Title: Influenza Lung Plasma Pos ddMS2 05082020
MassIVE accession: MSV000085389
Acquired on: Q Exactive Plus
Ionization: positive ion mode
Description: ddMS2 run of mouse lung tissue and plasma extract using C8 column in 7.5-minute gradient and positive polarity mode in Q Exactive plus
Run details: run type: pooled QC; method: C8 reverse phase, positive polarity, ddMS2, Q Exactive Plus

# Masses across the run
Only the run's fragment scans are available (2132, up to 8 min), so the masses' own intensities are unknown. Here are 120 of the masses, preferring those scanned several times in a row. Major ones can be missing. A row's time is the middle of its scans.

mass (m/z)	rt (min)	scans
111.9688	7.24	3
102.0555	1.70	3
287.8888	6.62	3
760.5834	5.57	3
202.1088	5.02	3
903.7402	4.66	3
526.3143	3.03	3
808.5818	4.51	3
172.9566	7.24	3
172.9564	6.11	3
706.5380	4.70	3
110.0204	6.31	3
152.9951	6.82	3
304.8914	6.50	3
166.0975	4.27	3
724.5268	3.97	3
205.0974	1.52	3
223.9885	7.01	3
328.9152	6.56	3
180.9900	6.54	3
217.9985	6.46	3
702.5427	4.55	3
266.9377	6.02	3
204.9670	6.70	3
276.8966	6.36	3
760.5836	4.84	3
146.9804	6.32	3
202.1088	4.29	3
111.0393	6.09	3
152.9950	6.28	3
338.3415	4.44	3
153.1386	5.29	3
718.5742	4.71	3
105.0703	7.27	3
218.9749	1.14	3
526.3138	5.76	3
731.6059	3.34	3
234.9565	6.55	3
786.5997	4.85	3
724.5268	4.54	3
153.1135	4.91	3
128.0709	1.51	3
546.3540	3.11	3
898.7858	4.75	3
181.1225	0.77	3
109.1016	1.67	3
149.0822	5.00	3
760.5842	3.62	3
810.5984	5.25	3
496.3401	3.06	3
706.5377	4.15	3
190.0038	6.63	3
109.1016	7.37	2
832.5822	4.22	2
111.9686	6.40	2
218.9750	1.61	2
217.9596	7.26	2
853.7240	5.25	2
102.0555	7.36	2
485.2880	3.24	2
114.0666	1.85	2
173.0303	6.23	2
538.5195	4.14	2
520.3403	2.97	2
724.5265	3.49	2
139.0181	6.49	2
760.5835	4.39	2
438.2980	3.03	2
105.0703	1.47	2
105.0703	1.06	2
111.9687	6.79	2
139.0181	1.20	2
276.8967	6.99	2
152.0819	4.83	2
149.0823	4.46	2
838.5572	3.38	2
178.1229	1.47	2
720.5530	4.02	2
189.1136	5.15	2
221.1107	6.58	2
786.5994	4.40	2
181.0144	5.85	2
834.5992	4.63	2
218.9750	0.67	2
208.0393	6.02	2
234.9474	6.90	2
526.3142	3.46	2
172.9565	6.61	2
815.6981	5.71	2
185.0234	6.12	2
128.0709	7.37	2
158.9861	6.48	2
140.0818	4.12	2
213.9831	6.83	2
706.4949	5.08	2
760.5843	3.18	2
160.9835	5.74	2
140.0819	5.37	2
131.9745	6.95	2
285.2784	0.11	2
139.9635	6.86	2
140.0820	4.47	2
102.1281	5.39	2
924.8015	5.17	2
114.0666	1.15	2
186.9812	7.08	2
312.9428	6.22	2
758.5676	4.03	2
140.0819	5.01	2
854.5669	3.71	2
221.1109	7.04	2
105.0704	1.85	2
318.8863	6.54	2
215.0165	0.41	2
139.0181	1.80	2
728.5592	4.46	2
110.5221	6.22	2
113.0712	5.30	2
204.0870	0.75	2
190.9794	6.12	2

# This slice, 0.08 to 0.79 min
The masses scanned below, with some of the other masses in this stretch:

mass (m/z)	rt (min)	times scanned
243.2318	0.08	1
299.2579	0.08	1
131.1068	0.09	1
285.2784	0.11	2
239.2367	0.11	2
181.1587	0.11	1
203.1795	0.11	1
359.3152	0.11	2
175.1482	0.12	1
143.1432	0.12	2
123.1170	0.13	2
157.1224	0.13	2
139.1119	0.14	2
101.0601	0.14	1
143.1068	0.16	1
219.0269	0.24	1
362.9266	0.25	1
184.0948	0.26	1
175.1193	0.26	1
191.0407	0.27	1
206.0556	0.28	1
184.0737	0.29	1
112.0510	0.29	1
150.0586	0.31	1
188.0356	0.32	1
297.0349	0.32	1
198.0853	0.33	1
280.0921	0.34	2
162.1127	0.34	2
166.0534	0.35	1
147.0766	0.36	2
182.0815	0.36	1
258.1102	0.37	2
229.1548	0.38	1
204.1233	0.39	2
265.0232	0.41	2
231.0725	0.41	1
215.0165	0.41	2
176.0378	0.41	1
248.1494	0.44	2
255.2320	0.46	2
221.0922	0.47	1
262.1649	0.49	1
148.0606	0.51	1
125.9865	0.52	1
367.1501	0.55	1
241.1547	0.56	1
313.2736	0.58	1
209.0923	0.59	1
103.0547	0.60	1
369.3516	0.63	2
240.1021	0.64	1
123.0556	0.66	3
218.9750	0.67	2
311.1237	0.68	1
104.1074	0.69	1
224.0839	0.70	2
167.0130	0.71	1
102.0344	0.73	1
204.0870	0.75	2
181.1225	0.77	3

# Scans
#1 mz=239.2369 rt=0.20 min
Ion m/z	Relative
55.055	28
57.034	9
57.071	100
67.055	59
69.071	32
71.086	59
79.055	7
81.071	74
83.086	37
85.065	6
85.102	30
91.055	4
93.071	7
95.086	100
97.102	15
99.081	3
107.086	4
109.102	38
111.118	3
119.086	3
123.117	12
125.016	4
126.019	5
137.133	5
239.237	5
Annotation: Composition C16H31O+; not identified further. Likely class: Fatty Acyls.
Assigned peaks:
- 55.055 = C4H7+
- 57.034 = C3H5O+
- 57.071 = C4H9+
- 67.055 = C5H7+
- 69.071 = C5H9+
- 71.086 = C5H11+
- 79.055 = C6H7+
- 81.071 = C6H9+
- 83.086 = C6H11+
- 85.065 = C5H9O+
- 85.102 = C6H13+
- 93.071 = C7H9+
- 95.086 = C7H11+
- 97.102 = C7H13+
- 109.102 = C8H13+
- 123.117 = C9H15+
- 137.133 = C10H17+
- 239.237 = precursor

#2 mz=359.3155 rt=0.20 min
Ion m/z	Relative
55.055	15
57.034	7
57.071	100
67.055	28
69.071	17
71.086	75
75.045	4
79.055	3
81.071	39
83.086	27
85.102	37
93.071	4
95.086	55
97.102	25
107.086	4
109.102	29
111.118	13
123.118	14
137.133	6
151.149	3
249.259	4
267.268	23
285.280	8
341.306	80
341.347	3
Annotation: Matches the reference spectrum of MG 18:0: C21H42O4, ion [M+H]+. Compound class: monoacylglycerol.
Assigned peaks:
- 55.055 = C4H7+
- 57.034 = C3H5O+
- 57.071 = C4H9+
- 67.055 = C5H7+
- 69.071 = C5H9+
- 71.086 = C5H11+
- 75.045 = C3H7O2+
- 81.071 = C6H9+
- 83.086 = C6H11+
- 85.102 = C6H13+
- 95.086 = C7H11+
- 97.102 = C7H13+
- 107.086 = C8H11+
- 109.102 = C8H13+
- 111.118 = C8H15+
- 123.118 = C9H15+
- 137.133 = C10H17+
- 151.149 = C11H19+
- 249.259 = C18H33+
- 285.280 = C18H37O2+

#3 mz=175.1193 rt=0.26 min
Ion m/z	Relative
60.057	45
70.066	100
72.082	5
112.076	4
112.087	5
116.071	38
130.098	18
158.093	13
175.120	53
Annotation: [M+H]+ of Arginine (C6H14N4O2); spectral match. N=C(N)NCCCC(N)C(=O)O. Class: Carboxylic acids and derivatives.
Assigned peaks:
- 70.066 = C4H8N+
- 72.082 = C4H10N+
- 112.087 = C5H10N3+
- 116.071 = C5H10NO2+ (piece *CCCC(N)C(=O)O)
- 130.098 = C5H12N3O+
- 158.093 = C6H12N3O2+
- 175.120 = precursor

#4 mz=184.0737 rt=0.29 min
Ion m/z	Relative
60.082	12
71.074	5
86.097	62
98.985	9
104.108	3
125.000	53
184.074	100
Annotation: Level 2: Phosphocholine | C5H15NO4P | [M]+ | OP(=O)(O)OCC[N+](C)(C)C. (Organonitrogen compounds).
Assigned peaks:
- 60.082 = C3H10N+ protonated trimethylamine
- 86.097 = C5H12N+
- 98.985 = H4O4P+
- 104.108 = C5H14NO+ choline
- 125.000 = C2H6O4P+
- 184.074 = precursor

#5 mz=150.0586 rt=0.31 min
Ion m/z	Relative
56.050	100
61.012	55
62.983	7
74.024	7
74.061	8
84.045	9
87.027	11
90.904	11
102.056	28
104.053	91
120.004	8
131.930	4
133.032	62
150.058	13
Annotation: Putatively Methionine (C5H11NO2S, [M+H]+): CSCCC(N)C(=O)O. Class: Organic acids and derivatives > Carboxylic acids and derivatives.
Assigned peaks:
- 56.050 = C3H6N+
- 61.012 = C2H5S+
- 74.024 = C2H4NO2+
- 74.061 = C3H8NO+
- 84.045 = C4H6NO+
- 87.027 = C4H7S+
- 102.056 = C4H8NO2+
- 104.053 = C4H10NS+
- 133.032 = C5H9O2S+
- 150.058 = precursor

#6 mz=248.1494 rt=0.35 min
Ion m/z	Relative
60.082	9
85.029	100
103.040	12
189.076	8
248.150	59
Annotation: Lipid CAR 4:0;O (C11H21NO5, [M+H]+), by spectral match. Belongs to acylcarnitine.
Assigned peaks:
- 60.082 = C3H10N+
- 85.029 = C4H5O2+
- 103.040 = C4H7O3+
- 189.076 = C8H13O5+
- 248.150 = precursor

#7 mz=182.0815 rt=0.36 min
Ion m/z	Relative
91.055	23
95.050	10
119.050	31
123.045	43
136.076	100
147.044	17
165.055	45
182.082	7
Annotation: Composition C9H12NO3+; not identified further. Likely class: Carboxylic acids and derivatives.
Assigned peaks:
- 91.055 = C7H7+
- 95.050 = C6H7O+
- 119.050 = C8H7O+
- 123.045 = C7H7O2+
- 136.076 = C8H10NO+
- 147.044 = C9H7O2+
- 165.055 = C9H9O3+
- 182.082 = precursor

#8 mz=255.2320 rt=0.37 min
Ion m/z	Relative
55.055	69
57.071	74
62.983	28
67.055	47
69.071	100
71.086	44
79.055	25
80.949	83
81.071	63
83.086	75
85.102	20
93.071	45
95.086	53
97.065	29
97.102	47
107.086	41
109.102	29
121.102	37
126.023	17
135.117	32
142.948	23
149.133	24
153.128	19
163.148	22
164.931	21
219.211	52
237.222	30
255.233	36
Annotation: Composition C16H31O2+; not identified further. Likely class: Fatty Acyls.
Assigned peaks:
- 55.055 = C4H7+
- 57.071 = C4H9+
- 67.055 = C5H7+
- 69.071 = C5H9+
- 71.086 = C5H11+
- 79.055 = C6H7+
- 81.071 = C6H9+
- 83.086 = C6H11+
- 85.102 = C6H13+
- 93.071 = C7H9+
- 95.086 = C7H11+
- 97.065 = C6H9O+
- 97.102 = C7H13+
- 107.086 = C8H11+
- 109.102 = C8H13+
- 121.102 = C9H13+
- 135.117 = C10H15+
- 153.128 = C10H17O+
- 237.222 = C16H29O+
- 255.233 = precursor

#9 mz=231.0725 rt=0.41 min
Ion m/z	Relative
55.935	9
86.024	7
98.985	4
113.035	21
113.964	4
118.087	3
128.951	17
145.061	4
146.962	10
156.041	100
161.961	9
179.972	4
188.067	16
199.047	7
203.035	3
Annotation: Ion formula probably C7H11N4O5+. The call may need more than this one scan.
Assigned peaks:
- 86.024 = C3H4NO2+
- 113.035 = C4H5N2O2+
- 156.041 = C5H6N3O3+
- 188.067 = C6H10N3O4+
- 199.047 = C6H7N4O4+
Structure candidates for C7H10N4O5 [M+H]+, most likely first:
- 4,5-dimethoxy-7,9-dihydro-3H-purine-2,6,8-trione, COC12NC(=O)NC(=O)C1(OC)NC(=O)N2 0.19
- COC1(C(=O)NC(N)=O)NC(=O)N(C)C1=O 0.03
- not listed 0.78

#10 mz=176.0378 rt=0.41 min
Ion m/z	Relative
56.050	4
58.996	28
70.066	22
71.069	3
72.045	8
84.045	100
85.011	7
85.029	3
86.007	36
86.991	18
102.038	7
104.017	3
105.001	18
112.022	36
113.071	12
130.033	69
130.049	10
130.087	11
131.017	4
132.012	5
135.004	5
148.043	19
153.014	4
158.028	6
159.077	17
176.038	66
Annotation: Composition C6H10NO3S+; not identified further. Likely class: Carboxylic acids and derivatives.
Assigned peaks:
- 58.996 = C2H3S+
- 70.066 = C4H8N+
- 72.045 = C3H6NO+
- 84.045 = C4H6NO+
- 85.011 = C4H5S+
- 86.007 = C3H4NS+
- 86.991 = C3H3OS+
- 102.038 = C4H8NS+
- 105.001 = C3H5O2S+
- 112.022 = C5H6NS+
- 130.033 = C5H8NOS+
- 131.017 = C5H7O2S+
- 132.012 = C4H6NO2S+
- 148.043 = C5H10NO2S+
- 158.028 = C6H8NO2S+
- 176.038 = precursor

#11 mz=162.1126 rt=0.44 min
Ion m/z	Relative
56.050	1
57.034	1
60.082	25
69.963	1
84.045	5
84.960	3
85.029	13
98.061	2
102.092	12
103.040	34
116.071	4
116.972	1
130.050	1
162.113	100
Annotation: Composition C7H16NO3+; not identified further. Likely class: Organonitrogen compounds.
Assigned peaks:
- 57.034 = C3H5O+
- 60.082 = C3H10N+
- 84.045 = C4H6NO+
- 85.029 = C4H5O2+
- 98.061 = C5H8NO+
- 102.092 = C5H12NO+
- 103.040 = C4H7O3+
- 116.071 = C5H10NO2+
- 162.113 = precursor

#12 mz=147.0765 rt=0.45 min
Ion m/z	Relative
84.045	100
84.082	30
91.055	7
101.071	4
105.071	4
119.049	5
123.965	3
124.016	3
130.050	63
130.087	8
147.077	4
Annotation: Putatively Glutamine (C5H10N2O3, [M+H]+): N=C(O)CCC(N)C(=O)O. Class: Organic acids and derivatives / Carboxylic acids and derivatives.
Assigned peaks:
- 84.045 = C4H6NO+
- 101.071 = C4H9N2O+
- 130.050 = C5H8NO3+
- 147.077 = precursor

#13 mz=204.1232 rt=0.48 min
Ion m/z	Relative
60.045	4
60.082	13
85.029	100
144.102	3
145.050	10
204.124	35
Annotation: Composition C9H18NO4+; not identified further. Likely class: Carboxylic acids and derivatives.
Assigned peaks:
- 60.045 = C2H6NO+
- 60.082 = C3H10N+
- 85.029 = C4H5O2+
- 145.050 = C6H9O4+
- 204.124 = precursor

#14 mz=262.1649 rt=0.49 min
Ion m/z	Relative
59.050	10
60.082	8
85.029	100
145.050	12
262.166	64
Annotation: Level 3: CAR 5:0;O | C12H23NO5 | [M+H]+.
Assigned peaks:
- 59.050 = C3H7O+
- 60.082 = C3H10N+
- 85.029 = C4H5O2+
- 145.050 = C6H9O4+
- 262.166 = precursor

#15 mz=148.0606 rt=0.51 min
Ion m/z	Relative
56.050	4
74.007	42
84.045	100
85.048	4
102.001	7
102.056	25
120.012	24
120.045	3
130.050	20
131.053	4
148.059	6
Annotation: C5H9NO4, seen as [M+H]+; assigned to glutamic acid, NC(CCC(=O)O)C(=O)O. Likely class: Carboxylic acids and derivatives.
Assigned peaks:
- 84.045 = C4H6NO+
- 102.056 = C4H8NO2+
- 130.050 = C5H8NO3+
Structure candidates for C5H9NO4 [M+H]+, most likely first:
- glutamic acid, NC(CCC(=O)O)C(=O)O 0.93
- not listed 0.07

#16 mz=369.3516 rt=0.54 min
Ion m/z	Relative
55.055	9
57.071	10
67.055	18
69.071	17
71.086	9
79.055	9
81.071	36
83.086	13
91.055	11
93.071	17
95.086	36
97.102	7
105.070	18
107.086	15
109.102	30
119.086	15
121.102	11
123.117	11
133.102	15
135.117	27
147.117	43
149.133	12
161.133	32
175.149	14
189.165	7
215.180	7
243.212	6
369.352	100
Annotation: Composition C27H45+; not identified further. Likely class: Steroids and steroid derivatives.
Assigned peaks:
- 55.055 = C4H7+
- 57.071 = C4H9+
- 67.055 = C5H7+
- 69.071 = C5H9+
- 71.086 = C5H11+
- 79.055 = C6H7+
- 81.071 = C6H9+
- 83.086 = C6H11+
- 91.055 = C7H7+
- 93.071 = C7H9+
- 95.086 = C7H11+
- 97.102 = C7H13+
- 105.070 = C8H9+
- 107.086 = C8H11+
- 109.102 = C8H13+
- 119.086 = C9H11+
- 121.102 = C9H13+
- 123.117 = C9H15+
- 133.102 = C10H13+
- 135.117 = C10H15+
- 147.117 = C11H15+
- 149.133 = C11H17+
- 161.133 = C12H17+
- 175.149 = C13H19+
- 189.165 = C14H21+
- 215.180 = C16H23+
- 243.212 = C18H27+
- 369.352 = precursor

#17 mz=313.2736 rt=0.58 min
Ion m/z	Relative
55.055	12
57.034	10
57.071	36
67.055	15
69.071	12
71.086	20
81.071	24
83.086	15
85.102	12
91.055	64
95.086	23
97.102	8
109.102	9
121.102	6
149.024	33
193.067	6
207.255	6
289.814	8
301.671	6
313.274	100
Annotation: Composition C19H37O3+; not identified further.
Assigned peaks:
- 55.055 = C4H7+
- 57.034 = C3H5O+
- 57.071 = C4H9+
- 67.055 = C5H7+
- 69.071 = C5H9+
- 71.086 = C5H11+
- 81.071 = C6H9+
- 83.086 = C6H11+
- 85.102 = C6H13+
- 91.055 = C7H7+
- 95.086 = C7H11+
- 97.102 = C7H13+
- 109.102 = C8H13+
- 121.102 = C9H13+
- 313.274 = precursor

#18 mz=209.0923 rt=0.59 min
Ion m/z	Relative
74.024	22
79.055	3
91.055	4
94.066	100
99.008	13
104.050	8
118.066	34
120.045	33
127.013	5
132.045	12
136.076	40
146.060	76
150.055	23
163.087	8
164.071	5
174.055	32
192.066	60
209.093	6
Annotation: Level 2: Kynurenine | C10H12N2O3 | [M+H]+ | C(N)(CC(=O)c1ccccc1N)C(=O)O. Class: Organooxygen compounds.
Assigned peaks:
- 74.024 = C2H4NO2+
- 94.066 = C6H8N+ (piece *c1ccccc1N)
- 99.008 = C4H3O3+
- 104.050 = C7H6N+
- 118.066 = C8H8N+
- 120.045 = C7H6NO+ (piece *C(=O)c1ccccc1N)
- 132.045 = C8H6NO+
- 136.076 = C8H10NO+ (piece *CC(=O)c1ccccc1N)
- 146.060 = C9H8NO+
- 150.055 = C8H8NO2+
- 163.087 = C9H11N2O+
- 164.071 = C9H10NO2+
- 174.055 = C10H8NO2+
- 192.066 = C10H10NO3+
- 209.093 = precursor

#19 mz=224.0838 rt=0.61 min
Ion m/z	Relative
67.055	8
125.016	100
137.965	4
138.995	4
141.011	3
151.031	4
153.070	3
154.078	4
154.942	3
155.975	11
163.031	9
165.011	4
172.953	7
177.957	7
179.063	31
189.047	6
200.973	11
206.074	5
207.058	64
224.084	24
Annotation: Composition C12H15ClNO+; not identified further. Likely class: Benzene and substituted derivatives.
Assigned peaks:
- 67.055 = C5H7+
- 125.016 = C7H6Cl+
- 138.995 = C7H4ClO+
- 151.031 = C9H8Cl+
- 163.031 = C10H8Cl+
- 165.011 = C9H6ClO+
- 179.063 = C11H12Cl+
- 189.047 = C12H10Cl+
- 206.074 = C12H13ClN+
- 207.058 = C12H12ClO+
- 224.084 = precursor

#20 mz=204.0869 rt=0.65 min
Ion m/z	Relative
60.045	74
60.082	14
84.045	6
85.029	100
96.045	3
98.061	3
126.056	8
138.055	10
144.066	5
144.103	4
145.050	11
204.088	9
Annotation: Composition C8H14NO5+; not identified further.
Assigned peaks:
- 60.045 = C2H6NO+
- 60.082 = C3H10N+
- 84.045 = C4H6NO+
- 85.029 = C4H5O2+
- 126.056 = C6H8NO2+
- 138.055 = C7H8NO2+
- 144.066 = C6H10NO3+
- 145.050 = C6H9O4+
- 204.088 = precursor

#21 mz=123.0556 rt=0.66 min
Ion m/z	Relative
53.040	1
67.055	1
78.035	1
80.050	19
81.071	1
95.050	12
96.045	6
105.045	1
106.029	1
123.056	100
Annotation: Formula C6H6N2O, ion [M+H]+. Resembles Nicotinamide (NC(=O)c1cccnc1) but not peak for peak; possibly an isomer. The isomer Isonicotinamide (NC(=O)c1ccncc1) fits about as well. Class: Organoheterocyclic compounds / Pyridines and derivatives.
Assigned peaks:
- 53.040 = C4H5+
- 78.035 = C5H4N+
- 80.050 = C5H6N+
- 96.045 = C5H6NO+
- 105.045 = C6H5N2+
- 106.029 = C6H4NO+
- 123.056 = precursor

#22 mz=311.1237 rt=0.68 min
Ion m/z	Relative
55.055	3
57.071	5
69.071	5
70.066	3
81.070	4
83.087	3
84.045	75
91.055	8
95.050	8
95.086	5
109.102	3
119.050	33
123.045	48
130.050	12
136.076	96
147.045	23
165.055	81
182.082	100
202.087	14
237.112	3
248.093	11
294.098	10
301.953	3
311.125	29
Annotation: [M+H]+ of Glutamyltyrosine (C14H18N2O6); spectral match. N(C(=O)CCC(N)C(=O)O)C(Cc1ccc(O)cc1)C(=O)O. Belongs to Organic acids and derivatives / Carboxylic acids and derivatives.
Assigned peaks:
- 84.045 = C4H6NO+
- 91.055 = C7H7+ benzyl/tropylium
- 95.050 = C6H7O+ (piece *c1ccc(O)cc1)
- 119.050 = C8H7O+
- 123.045 = C7H7O2+
- 130.050 = C5H8NO3+ (piece *C(=O)CCC(N)C(=O)O)
- 136.076 = C8H10NO+ tyrosine immonium
- 147.045 = C9H7O2+
- 165.055 = C9H9O3+ (piece *C(Cc1ccc(O)cc1)C(=O)O)
- 182.082 = C9H12NO3+ (piece *NC(Cc1ccc(O)cc1)C(=O)O)
- 202.087 = C12H12NO2+
- 248.093 = C13H14NO4+
- 294.098 = C14H16NO6+
- 311.125 = precursor

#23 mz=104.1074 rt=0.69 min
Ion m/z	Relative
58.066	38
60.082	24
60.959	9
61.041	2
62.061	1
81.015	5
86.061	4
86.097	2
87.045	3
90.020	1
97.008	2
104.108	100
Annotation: Composition C5H14NO+; not identified further. Likely class: Organonitrogen compounds.
Assigned peaks:
- 58.066 = C3H8N+
- 60.082 = C3H10N+
- 86.097 = C5H12N+
- 104.108 = precursor

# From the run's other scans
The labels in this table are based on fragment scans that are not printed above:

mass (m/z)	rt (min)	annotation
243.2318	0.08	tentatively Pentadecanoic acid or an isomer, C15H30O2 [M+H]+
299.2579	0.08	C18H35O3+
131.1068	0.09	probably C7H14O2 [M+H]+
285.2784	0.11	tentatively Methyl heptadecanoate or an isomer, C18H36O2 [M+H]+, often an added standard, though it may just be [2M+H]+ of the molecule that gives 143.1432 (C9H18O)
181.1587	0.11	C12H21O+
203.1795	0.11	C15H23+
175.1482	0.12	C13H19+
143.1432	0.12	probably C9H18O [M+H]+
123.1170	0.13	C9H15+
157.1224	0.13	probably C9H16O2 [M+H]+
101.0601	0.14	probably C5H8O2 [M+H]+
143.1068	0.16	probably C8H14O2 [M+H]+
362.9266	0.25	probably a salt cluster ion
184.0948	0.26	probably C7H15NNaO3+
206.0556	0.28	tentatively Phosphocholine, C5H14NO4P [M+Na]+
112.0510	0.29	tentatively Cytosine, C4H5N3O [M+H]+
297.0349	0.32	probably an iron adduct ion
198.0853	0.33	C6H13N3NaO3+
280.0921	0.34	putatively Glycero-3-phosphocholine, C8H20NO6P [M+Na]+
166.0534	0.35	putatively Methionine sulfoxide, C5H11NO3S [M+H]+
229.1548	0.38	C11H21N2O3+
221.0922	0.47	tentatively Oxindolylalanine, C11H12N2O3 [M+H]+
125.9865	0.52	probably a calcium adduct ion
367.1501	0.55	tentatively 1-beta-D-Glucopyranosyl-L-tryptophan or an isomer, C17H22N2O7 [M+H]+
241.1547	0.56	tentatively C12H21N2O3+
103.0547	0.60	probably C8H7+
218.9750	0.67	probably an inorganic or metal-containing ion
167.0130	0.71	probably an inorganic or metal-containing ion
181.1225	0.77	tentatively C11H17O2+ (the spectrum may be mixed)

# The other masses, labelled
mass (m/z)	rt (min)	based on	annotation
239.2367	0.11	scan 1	C16H31O+
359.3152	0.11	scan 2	putatively MG 18:0, C21H42O4 [M+H]+
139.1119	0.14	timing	probably [M+H-H2O]+ of the molecule that gives 157.1224 (C9H16O2)
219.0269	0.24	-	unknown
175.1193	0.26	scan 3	putatively Arginine, C6H14N4O2 [M+H]+
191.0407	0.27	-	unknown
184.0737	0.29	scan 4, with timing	putatively Phosphocholine, C5H15NO4P [M]+, though it may just be [M+H]+ of the molecule that gives 206.0556 (tentatively Phosphocholine)
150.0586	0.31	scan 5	putatively Methionine, C5H11NO2S [M+H]+
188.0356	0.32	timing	probably [M+Na]+ of the molecule that gives 166.0534 (putatively Methionine sulfoxide)
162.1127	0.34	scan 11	C7H16NO3+
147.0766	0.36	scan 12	putatively Glutamine, C5H10N2O3 [M+H]+
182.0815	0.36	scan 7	C9H12NO3+
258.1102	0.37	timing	probably [M+H]+ of the molecule that gives 280.0921 (putatively Glycero-3-phosphocholine)
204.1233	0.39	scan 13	C9H18NO4+
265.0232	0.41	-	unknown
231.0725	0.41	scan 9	tentatively C7H11N4O5+
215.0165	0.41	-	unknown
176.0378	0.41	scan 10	C6H10NO3S+
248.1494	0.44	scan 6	putatively CAR 4:0;O, C11H21NO5 [M+H]+
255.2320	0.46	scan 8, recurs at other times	C16H31O2+ (perhaps background, or a peak's tail)
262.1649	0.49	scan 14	CAR 5:0;O, C12H23NO5 [M+H]+
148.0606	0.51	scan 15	glutamic acid, C5H9NO4 [M+H]+
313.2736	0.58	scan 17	C19H37O3+
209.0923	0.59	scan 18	putatively Kynurenine, C10H12N2O3 [M+H]+
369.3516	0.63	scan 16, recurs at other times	C27H45+ (perhaps background, or a peak's tail)
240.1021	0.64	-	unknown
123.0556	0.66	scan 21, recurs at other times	tentatively Nicotinamide or an isomer, C6H6N2O [M+H]+ (perhaps background, or a peak's tail)
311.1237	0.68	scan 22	putatively Glutamyltyrosine, C14H18N2O6 [M+H]+
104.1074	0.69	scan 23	C5H14NO+
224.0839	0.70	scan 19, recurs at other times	C12H15ClNO+ (perhaps background, or a peak's tail)
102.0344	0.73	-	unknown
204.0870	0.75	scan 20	C8H14NO5+

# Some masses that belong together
- At 0.13 min, 2 masses probably come from one molecule, C9H16O2: 157.1224 [M+H]+ and 139.1119 [M+H-H2O]+.
- At 0.34 min, 2 masses probably come from one molecule, putatively Glycero-3-phosphocholine (C8H20NO6P): 280.0921 [M+Na]+ and 258.1102 [M+H]+.
- At 0.35 min, 2 masses probably come from one molecule, putatively Methionine sulfoxide (C5H11NO3S): 166.0534 [M+H]+ and 188.0356 [M+Na]+.